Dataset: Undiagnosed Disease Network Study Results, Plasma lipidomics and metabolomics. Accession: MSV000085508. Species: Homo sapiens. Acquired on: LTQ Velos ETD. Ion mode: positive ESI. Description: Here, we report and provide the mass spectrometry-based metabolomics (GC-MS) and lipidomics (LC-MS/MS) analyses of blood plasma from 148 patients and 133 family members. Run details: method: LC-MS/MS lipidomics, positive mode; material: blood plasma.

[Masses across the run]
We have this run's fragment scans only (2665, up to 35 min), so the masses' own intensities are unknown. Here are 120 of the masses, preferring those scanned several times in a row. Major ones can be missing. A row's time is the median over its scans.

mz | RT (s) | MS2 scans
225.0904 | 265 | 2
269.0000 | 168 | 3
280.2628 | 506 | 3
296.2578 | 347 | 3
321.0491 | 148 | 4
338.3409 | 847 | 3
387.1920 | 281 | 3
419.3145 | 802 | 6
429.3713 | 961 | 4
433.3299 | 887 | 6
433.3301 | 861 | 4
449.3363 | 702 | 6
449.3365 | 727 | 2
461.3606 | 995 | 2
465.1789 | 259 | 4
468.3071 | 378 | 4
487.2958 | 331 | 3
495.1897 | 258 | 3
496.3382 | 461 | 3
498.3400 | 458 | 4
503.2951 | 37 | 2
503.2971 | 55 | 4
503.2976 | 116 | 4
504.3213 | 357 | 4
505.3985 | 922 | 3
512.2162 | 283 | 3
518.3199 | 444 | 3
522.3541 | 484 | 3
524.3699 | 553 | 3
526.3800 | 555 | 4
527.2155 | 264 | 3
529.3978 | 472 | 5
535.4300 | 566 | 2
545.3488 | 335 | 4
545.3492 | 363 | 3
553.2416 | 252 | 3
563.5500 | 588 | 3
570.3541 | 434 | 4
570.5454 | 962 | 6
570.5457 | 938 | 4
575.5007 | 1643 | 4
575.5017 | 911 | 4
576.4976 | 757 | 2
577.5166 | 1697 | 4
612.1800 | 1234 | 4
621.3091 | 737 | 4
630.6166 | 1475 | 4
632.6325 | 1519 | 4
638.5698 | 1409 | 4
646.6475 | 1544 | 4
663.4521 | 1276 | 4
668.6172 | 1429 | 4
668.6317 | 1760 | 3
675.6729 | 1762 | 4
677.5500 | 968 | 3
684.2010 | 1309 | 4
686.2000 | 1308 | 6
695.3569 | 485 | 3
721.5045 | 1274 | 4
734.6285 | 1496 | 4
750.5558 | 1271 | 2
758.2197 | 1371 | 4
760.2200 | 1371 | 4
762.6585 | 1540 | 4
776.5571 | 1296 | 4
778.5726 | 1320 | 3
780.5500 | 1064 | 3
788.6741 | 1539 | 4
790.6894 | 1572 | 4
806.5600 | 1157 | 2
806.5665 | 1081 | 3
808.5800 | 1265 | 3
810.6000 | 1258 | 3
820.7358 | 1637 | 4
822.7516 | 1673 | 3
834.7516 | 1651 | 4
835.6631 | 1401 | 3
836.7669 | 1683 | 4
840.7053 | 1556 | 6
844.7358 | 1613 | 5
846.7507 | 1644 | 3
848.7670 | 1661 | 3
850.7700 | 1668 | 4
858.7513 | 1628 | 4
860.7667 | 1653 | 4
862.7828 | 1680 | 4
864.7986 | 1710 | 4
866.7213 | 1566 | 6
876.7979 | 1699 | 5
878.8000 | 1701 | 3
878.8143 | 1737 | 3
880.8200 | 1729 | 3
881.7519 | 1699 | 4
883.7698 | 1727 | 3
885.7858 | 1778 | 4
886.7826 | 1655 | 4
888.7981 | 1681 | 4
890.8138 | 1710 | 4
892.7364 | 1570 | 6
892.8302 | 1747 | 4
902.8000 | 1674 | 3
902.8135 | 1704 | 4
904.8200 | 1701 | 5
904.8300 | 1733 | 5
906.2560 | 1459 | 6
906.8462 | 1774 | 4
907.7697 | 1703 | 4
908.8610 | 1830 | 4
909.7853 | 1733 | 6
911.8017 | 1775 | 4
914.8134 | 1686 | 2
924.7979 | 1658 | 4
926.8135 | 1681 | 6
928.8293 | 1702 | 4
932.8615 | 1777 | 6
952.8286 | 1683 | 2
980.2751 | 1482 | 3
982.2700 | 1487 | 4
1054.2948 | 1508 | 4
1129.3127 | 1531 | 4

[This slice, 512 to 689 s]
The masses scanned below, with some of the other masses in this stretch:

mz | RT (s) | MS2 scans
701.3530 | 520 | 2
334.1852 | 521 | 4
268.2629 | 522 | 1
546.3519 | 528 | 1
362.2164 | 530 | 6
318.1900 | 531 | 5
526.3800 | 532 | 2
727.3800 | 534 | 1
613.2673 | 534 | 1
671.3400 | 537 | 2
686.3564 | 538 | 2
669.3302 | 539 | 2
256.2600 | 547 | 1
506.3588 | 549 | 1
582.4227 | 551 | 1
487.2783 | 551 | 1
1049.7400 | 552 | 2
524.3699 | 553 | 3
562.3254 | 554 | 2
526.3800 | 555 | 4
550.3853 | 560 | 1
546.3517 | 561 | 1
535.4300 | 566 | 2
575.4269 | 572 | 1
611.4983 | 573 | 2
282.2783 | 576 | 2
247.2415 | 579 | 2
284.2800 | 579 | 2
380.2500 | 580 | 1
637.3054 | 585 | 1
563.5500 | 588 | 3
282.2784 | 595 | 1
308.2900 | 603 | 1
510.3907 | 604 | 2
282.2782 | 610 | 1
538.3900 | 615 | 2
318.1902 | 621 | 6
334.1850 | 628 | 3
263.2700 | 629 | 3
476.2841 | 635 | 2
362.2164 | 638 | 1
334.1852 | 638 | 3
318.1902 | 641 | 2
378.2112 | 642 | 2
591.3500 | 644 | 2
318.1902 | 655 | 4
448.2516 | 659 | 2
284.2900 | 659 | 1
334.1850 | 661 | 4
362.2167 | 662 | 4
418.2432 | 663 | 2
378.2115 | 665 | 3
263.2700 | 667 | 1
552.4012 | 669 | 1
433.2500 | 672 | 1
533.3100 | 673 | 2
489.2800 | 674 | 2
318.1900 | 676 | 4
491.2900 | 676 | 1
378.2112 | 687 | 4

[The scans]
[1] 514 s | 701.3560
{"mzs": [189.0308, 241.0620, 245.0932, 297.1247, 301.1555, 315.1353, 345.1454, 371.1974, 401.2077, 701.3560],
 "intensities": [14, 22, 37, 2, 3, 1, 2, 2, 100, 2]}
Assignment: Tentative composition C35H59O10P2+. (p = 0.75).
Fragment ions:
- 701.3560 precursor
- 401.2077 C20H34O6P+
- 245.0932 C11H18O4P+
- 241.0620 C11H14O4P+
- 189.0308 C7H10O4P+

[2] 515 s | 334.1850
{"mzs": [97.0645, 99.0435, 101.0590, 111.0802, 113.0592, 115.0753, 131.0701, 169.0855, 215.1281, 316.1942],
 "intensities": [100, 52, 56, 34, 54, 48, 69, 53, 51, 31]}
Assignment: C15H28NO7+; most likely C15H24O7 as [M+NH4]+. No structure assigned. A better scan would help confirm this. (p = 0.74).
Fragment ions:
- 215.1281 C11H19O4+ (C4H9NO3 lost)
- 169.0855 C9H13O3+ (C6H15NO4 lost)
- 131.0701 C6H11O3+
- 115.0753 C6H11O2+
- 113.0592 C6H9O2+
- 111.0802 C7H11O+
- 101.0590 C5H9O2+
- 99.0435 C5H7O2+
- 97.0645 C6H9O+

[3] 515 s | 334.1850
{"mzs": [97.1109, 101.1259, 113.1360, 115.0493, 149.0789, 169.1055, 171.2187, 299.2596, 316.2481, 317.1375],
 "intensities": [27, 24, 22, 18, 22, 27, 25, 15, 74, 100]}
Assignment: Ion formula C15H28NO7+; adduct and structure open. A better scan would help confirm this. Some main peaks are unassigned, so the spectrum may be mixed.

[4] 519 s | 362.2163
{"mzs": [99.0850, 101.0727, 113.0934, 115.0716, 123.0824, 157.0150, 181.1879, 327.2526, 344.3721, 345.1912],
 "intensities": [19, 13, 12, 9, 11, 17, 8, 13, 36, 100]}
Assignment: Ion formula C17H32NO7+; adduct and structure open. A better scan would help confirm this.

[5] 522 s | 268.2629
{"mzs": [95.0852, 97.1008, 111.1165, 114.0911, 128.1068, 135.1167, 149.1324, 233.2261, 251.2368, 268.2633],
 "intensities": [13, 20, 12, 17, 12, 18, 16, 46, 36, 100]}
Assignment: A weak lead: FA 17:1 amide, C17H33NO, [M+H]+. (p = 0.53).
Fragment ions:
- 268.2633 precursor
- 251.2368 C17H31O+ (NH3 lost)
- 233.2261 C17H29+ (H2O + NH3 lost)
- 135.1167 C10H15+
- 128.1068 C7H14NO+ (C10H20 lost)
- 114.0911 C6H12NO+ (C11H22 lost)
- 111.1165 C8H15+ (C9H19NO lost)
- 97.1008 C7H13+ (C10H21NO lost)
- 95.0852 C7H11+ (C10H23NO lost)

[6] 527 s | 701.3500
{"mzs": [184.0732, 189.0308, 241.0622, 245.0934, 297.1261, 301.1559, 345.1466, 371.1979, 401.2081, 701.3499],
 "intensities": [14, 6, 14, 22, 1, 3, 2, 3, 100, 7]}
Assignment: Formula candidates: C36H54NaO12+, score 0.21.

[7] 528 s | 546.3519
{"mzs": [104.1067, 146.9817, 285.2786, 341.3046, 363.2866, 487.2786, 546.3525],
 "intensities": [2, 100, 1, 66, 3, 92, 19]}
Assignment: Probably LPC 18:0, C26H54NO7P, as [M+Na]+. (p = 0.74).
Fragment ions:
- 546.3525 precursor
- 487.2786 C23H45NaO7P+ (C3H9N lost)
- 341.3046 C21H41O3+
- 146.9817 C2H5NaO4P+

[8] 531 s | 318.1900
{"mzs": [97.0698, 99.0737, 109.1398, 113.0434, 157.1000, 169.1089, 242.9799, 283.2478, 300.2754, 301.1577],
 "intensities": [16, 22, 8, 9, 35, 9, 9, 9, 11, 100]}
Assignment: Ion formula C15H28NO6+; adduct and structure open. A better scan would help confirm this. Some main peaks are unassigned, so the spectrum may be mixed.

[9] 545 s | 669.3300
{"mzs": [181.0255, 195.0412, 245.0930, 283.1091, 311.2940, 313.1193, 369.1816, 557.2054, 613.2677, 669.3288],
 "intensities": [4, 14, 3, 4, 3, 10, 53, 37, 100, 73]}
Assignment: Mass differences fit C4H8 to 613.2677. Formula candidates: C41H46N2NaO5+, score 0.12.

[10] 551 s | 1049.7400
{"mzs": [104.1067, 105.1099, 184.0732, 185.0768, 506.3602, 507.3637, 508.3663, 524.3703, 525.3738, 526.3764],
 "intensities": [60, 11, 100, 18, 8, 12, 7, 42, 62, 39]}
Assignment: Tentative composition C52H109N2O14P2+. What was isolated is the M+2 isotope of that ion.

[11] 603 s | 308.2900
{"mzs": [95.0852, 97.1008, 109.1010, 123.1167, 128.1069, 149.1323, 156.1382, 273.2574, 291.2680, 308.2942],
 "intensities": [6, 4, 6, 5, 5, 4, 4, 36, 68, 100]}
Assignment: Fragments with one fitting formula: 97.1008 C7H13+, 95.0852 C7H11+.

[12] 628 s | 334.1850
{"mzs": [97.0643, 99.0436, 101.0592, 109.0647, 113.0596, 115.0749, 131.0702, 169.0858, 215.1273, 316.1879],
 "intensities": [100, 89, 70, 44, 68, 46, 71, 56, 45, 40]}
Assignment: Tentative composition C15H28NO7+. This spectrum alone may not be enough to confirm it. (p = 0.79).
Fragment ions:
- 215.1273 C11H19O4+ (C4H9NO3 lost)
- 169.0858 C9H13O3+ (C6H15NO4 lost)
- 131.0702 C6H11O3+
- 115.0749 C6H11O2+
- 113.0596 C6H9O2+
- 109.0647 C7H9O+
- 101.0592 C5H9O2+
- 99.0436 C5H7O2+
- 97.0643 C6H9O+

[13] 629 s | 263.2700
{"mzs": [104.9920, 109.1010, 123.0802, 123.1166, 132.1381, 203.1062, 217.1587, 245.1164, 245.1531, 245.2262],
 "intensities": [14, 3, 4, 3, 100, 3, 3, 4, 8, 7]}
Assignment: Tentative composition C14H35N2O2+. (p = 0.74).
Fragment ions:
- 132.1381 C7H18NO+ (C7H17NO lost)

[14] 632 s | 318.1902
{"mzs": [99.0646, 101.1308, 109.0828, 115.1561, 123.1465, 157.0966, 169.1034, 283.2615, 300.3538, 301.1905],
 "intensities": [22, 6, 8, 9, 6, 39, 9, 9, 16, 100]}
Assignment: Ion formula C15H28NO6+; adduct and structure open. A better scan would help confirm this.

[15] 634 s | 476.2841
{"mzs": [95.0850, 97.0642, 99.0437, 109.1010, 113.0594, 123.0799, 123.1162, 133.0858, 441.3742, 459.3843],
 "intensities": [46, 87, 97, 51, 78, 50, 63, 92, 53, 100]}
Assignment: Fragments with one fitting formula: 133.0858 C6H13O3+, 123.1162 C9H15+, 113.0594 C6H9O2+, 109.1010 C8H13+, 99.0437 C5H7O2+, 95.0850 C7H11+.

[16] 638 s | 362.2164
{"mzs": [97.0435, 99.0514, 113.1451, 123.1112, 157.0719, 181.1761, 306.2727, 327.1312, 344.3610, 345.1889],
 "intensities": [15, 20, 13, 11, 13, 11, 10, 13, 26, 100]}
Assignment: Ion formula C17H32NO7+; adduct and structure open. A better scan would help confirm this.

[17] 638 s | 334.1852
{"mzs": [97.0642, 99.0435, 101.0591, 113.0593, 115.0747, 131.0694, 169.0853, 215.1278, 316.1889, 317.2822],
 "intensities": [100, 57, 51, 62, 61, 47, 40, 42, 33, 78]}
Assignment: Tentative composition C15H28NO7+. This spectrum alone may not be enough to confirm it. (p = 0.79).
Fragment ions:
- 215.1278 C11H19O4+ (C4H9NO3 lost)
- 169.0853 C9H13O3+ (C6H15NO4 lost)
- 131.0694 C6H11O3+
- 115.0747 C6H11O2+
- 113.0593 C6H9O2+
- 101.0591 C5H9O2+
- 99.0435 C5H7O2+
- 97.0642 C6H9O+

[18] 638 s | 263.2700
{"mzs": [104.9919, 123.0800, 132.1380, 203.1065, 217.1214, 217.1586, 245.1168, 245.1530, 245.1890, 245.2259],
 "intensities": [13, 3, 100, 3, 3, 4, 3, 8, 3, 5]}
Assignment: Tentative composition C14H35N2O2+. (p = 0.74).
Fragment ions:
- 132.1380 C7H18NO+ (C7H17NO lost)

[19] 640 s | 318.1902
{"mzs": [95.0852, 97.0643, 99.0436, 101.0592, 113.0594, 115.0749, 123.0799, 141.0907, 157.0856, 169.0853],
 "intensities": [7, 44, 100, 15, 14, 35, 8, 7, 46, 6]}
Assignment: C15H28NO6+; most likely C15H24O6 as [M+NH4]+. No structure assigned. (p = 0.87).
Structure candidates for C15H24O6 [M+NH4]+, most likely first:
- CC=COC1C(C2COC(C)(C)O2)OC2OC(C)(C)OC21, p=0.11
- other, p=0.89
Fragment ions:
- 169.0853 C9H13O3+ (C6H15NO3 lost)
- 157.0856 C8H13O3+ (C7H15NO3 lost)
- 141.0907 C8H13O2+ (C7H15NO4 lost)
- 123.0799 C8H11O+ (C7H17NO5 lost)
- 115.0749 C6H11O2+
- 113.0594 C6H9O2+
- 101.0592 C5H9O2+
- 99.0436 C5H7O2+
- 97.0643 C6H9O+
- 95.0852 C7H11+

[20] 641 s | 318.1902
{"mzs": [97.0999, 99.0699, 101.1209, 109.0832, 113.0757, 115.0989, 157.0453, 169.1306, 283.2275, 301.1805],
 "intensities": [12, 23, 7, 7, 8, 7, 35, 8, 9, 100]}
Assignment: Ion formula C15H28NO6+; adduct and structure open. A better scan would help confirm this. Some main peaks are unassigned, so the spectrum may be mixed.

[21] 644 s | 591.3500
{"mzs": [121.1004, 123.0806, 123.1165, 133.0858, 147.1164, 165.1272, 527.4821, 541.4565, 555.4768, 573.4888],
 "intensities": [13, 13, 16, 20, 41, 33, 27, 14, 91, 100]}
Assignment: Fragments with one fitting formula: 165.1272 C11H17O+, 147.1164 C11H15+, 133.0858 C6H13O3+, 123.1165 C9H15+, 123.0806 C8H11O+, 121.1004 C9H13+.

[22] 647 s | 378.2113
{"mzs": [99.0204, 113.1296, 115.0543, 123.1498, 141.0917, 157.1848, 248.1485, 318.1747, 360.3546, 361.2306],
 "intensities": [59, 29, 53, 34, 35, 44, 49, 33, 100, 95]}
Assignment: Fragments with one fitting formula: 115.0543 C9H7+.

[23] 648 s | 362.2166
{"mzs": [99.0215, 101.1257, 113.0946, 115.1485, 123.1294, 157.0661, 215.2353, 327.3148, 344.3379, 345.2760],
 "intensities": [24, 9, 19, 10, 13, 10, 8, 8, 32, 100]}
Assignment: Tentative composition C17H32NO7+. A better scan would help confirm this.

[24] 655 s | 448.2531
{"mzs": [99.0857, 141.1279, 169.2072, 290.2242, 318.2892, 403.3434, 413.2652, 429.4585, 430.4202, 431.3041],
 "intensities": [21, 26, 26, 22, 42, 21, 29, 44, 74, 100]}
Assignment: Unassigned.

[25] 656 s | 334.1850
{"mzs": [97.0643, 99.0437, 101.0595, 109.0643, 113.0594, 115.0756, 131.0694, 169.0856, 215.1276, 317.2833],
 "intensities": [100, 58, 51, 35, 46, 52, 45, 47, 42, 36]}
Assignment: Tentative composition C15H28NO7+. This spectrum alone may not be enough to confirm it. (p = 0.81).
Fragment ions:
- 215.1276 C11H19O4+ (C4H9NO3 lost)
- 169.0856 C9H13O3+ (C6H15NO4 lost)
- 131.0694 C6H11O3+
- 115.0756 C6H11O2+
- 113.0594 C6H9O2+
- 109.0643 C7H9O+
- 101.0595 C5H9O2+
- 99.0437 C5H7O2+
- 97.0643 C6H9O+

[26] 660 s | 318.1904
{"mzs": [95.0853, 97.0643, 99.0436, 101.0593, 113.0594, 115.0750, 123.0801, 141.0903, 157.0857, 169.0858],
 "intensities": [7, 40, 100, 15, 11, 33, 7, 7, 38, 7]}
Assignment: C15H28NO6+; most likely C15H24O6 as [M+NH4]+. No structure assigned. (p = 0.87).
Structure candidates for C15H24O6 [M+NH4]+, most likely first:
- CC=COC1C(C2COC(C)(C)O2)OC2OC(C)(C)OC21, p=0.11
- other, p=0.89
Fragment ions:
- 169.0858 C9H13O3+ (C6H15NO3 lost)
- 157.0857 C8H13O3+ (C7H15NO3 lost)
- 141.0903 C8H13O2+ (C7H15NO4 lost)
- 123.0801 C8H11O+ (C7H17NO5 lost)
- 115.0750 C6H11O2+
- 113.0594 C6H9O2+
- 101.0593 C5H9O2+
- 99.0436 C5H7O2+
- 97.0643 C6H9O+
- 95.0853 C7H11+

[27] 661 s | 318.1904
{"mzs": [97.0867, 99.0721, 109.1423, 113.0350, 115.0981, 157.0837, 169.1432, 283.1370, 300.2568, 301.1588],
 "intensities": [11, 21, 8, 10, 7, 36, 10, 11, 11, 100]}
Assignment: Tentative composition C15H28NO6+. A better scan would help confirm this. Some main peaks are unassigned, so the spectrum may be mixed.

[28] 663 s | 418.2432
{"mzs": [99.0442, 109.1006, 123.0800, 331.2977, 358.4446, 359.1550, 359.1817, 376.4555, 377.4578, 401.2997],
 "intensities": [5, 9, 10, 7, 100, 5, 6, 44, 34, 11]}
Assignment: Fragments with one fitting formula: 123.0800 C8H11O+, 109.1006 C8H13+, 99.0442 C5H7O2+.

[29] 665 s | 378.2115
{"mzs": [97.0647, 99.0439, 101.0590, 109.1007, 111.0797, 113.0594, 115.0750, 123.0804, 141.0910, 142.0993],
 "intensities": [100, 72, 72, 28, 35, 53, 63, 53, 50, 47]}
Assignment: Fragments with one fitting formula: 141.0910 C8H13O2+, 123.0804 C8H11O+, 115.0750 C6H11O2+, 113.0594 C6H9O2+, 109.1007 C8H13+, 99.0439 C5H7O2+, 97.0647 C6H9O+.

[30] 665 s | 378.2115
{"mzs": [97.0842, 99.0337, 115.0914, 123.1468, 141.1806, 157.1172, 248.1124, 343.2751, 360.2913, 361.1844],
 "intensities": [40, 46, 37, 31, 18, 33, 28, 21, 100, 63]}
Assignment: Mass differences fit NH3 to 361.1844.

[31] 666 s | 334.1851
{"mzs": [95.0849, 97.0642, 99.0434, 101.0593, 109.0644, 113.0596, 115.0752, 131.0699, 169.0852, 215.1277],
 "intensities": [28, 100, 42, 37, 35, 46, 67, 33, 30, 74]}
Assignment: Tentative composition C15H28NO7+. This spectrum alone may not be enough to confirm it. (p = 0.82).
Fragment ions:
- 215.1277 C11H19O4+ (C4H9NO3 lost)
- 169.0852 C9H13O3+ (C6H15NO4 lost)
- 131.0699 C6H11O3+
- 115.0752 C6H11O2+
- 113.0596 C6H9O2+
- 109.0644 C7H9O+
- 101.0593 C5H9O2+
- 99.0434 C5H7O2+
- 97.0642 C6H9O+
- 95.0849 C7H11+

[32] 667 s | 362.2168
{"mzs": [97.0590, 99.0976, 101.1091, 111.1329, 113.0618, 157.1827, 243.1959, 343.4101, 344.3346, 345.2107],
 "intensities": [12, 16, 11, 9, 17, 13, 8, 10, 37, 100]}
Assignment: Ion formula C17H32NO7+; adduct and structure open. A better scan would help confirm this.

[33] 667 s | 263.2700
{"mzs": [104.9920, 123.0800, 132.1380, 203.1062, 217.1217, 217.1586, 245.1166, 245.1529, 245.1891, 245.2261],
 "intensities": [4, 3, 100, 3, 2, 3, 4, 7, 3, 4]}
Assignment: Tentative composition C14H35N2O2+. (p = 0.74).
Fragment ions:
- 132.1380 C7H18NO+ (C7H17NO lost)

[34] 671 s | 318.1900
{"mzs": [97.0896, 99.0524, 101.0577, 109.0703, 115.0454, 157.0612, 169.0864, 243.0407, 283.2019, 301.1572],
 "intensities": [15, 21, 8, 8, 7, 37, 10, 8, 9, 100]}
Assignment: Tentative composition C15H28NO6+. A better scan would help confirm this. Some main peaks are unassigned, so the spectrum may be mixed.

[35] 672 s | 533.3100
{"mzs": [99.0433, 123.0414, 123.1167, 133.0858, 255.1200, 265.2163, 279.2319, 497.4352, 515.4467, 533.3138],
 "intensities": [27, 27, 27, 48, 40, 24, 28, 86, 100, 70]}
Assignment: Fragments with one fitting formula: 133.0858 C6H13O3+, 123.1167 C9H15+.

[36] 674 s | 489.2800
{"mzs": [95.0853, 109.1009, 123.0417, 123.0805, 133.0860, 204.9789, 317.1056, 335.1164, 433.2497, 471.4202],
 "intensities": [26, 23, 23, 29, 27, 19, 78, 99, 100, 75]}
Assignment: Fragments with one fitting formula: 133.0860 C6H13O3+, 123.0805 C8H11O+, 109.1009 C8H13+, 95.0853 C7H11+.

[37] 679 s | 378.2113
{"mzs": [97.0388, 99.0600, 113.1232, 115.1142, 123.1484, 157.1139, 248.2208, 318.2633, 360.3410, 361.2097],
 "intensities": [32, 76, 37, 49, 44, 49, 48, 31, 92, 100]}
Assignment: Fragments with one fitting formula: 97.0388 C4H5N2O+.

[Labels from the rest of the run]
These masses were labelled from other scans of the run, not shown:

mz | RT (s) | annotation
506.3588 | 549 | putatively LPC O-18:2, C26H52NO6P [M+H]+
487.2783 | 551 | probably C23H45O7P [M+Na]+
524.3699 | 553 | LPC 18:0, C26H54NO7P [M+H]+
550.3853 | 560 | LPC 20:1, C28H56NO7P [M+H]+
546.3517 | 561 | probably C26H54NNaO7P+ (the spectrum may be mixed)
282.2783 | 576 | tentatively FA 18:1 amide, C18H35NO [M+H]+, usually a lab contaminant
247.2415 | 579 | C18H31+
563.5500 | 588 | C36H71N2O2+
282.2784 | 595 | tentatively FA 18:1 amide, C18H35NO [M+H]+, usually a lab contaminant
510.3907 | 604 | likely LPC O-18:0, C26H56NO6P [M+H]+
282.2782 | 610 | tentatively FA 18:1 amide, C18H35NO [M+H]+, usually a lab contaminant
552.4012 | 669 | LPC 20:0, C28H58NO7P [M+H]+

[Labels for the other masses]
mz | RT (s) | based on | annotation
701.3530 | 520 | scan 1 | tentatively C35H59O10P2+
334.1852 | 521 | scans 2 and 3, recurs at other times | probably C15H24O7 [M+NH4]+ (perhaps background, or a peak's tail)
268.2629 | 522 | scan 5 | tentatively FA 17:1 amide, C17H33NO [M+H]+, usually a lab contaminant
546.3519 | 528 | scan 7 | likely LPC 18:0, C26H54NO7P [M+Na]+
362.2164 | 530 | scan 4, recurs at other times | probably C17H32NO7+ (perhaps background, or a peak's tail)
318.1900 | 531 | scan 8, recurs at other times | probably C15H28NO6+ (the spectrum may be mixed) (perhaps background, or a peak's tail)
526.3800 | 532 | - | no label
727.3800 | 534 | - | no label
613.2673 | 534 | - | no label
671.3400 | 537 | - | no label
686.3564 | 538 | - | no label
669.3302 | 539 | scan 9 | no label
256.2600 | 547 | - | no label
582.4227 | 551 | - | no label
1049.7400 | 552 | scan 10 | perhaps an isotope peak of C52H109N2O14P2+
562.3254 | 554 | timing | probably [M+K]+ of the molecule that gives 524.3699 (LPC 18:0)
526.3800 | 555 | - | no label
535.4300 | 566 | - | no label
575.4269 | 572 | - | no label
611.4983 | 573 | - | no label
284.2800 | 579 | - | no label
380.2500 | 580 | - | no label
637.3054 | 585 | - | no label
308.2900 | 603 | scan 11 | no label
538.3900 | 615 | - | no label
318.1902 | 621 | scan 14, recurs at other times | probably C15H28NO6+ (perhaps background, or a peak's tail)
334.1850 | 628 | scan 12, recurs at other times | tentatively C15H28NO7+ (perhaps background, or a peak's tail)
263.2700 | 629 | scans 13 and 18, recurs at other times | tentatively C14H35N2O2+ (perhaps background, or a peak's tail)
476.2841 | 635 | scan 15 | no label
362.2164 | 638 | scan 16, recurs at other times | probably C17H32NO7+ (perhaps background, or a peak's tail)
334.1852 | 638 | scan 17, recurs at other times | tentatively C15H28NO7+ (perhaps background, or a peak's tail)
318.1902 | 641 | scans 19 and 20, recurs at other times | probably C15H24O6 [M+NH4]+ (perhaps background, or a peak's tail)
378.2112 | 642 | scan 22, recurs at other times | no label (perhaps background, or a peak's tail)
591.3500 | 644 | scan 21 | no label
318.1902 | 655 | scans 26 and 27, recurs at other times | probably C15H24O6 [M+NH4]+ (perhaps background, or a peak's tail)
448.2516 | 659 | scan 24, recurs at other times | no label (perhaps background, or a peak's tail)
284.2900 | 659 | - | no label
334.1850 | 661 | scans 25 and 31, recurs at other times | tentatively C15H28NO7+ (perhaps background, or a peak's tail)
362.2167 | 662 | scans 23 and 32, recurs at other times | tentatively C17H32NO7+ (perhaps background, or a peak's tail)
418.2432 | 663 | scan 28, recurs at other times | no label (perhaps background, or a peak's tail)
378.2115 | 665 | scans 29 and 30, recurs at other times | no label (perhaps background, or a peak's tail)
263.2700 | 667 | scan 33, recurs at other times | tentatively C14H35N2O2+ (perhaps background, or a peak's tail)
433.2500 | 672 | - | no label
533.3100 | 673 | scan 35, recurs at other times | no label (perhaps background, or a peak's tail)
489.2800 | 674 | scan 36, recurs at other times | no label (perhaps background, or a peak's tail)
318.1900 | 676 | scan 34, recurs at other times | tentatively C15H28NO6+ (the spectrum may be mixed) (perhaps background, or a peak's tail)
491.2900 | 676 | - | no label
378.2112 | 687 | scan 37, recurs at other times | no label (perhaps background, or a peak's tail)

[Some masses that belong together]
- At 553 s, 2 masses probably come from one molecule, LPC 18:0 (C26H54NO7P): 524.3699 [M+H]+ and 562.3254 [M+K]+.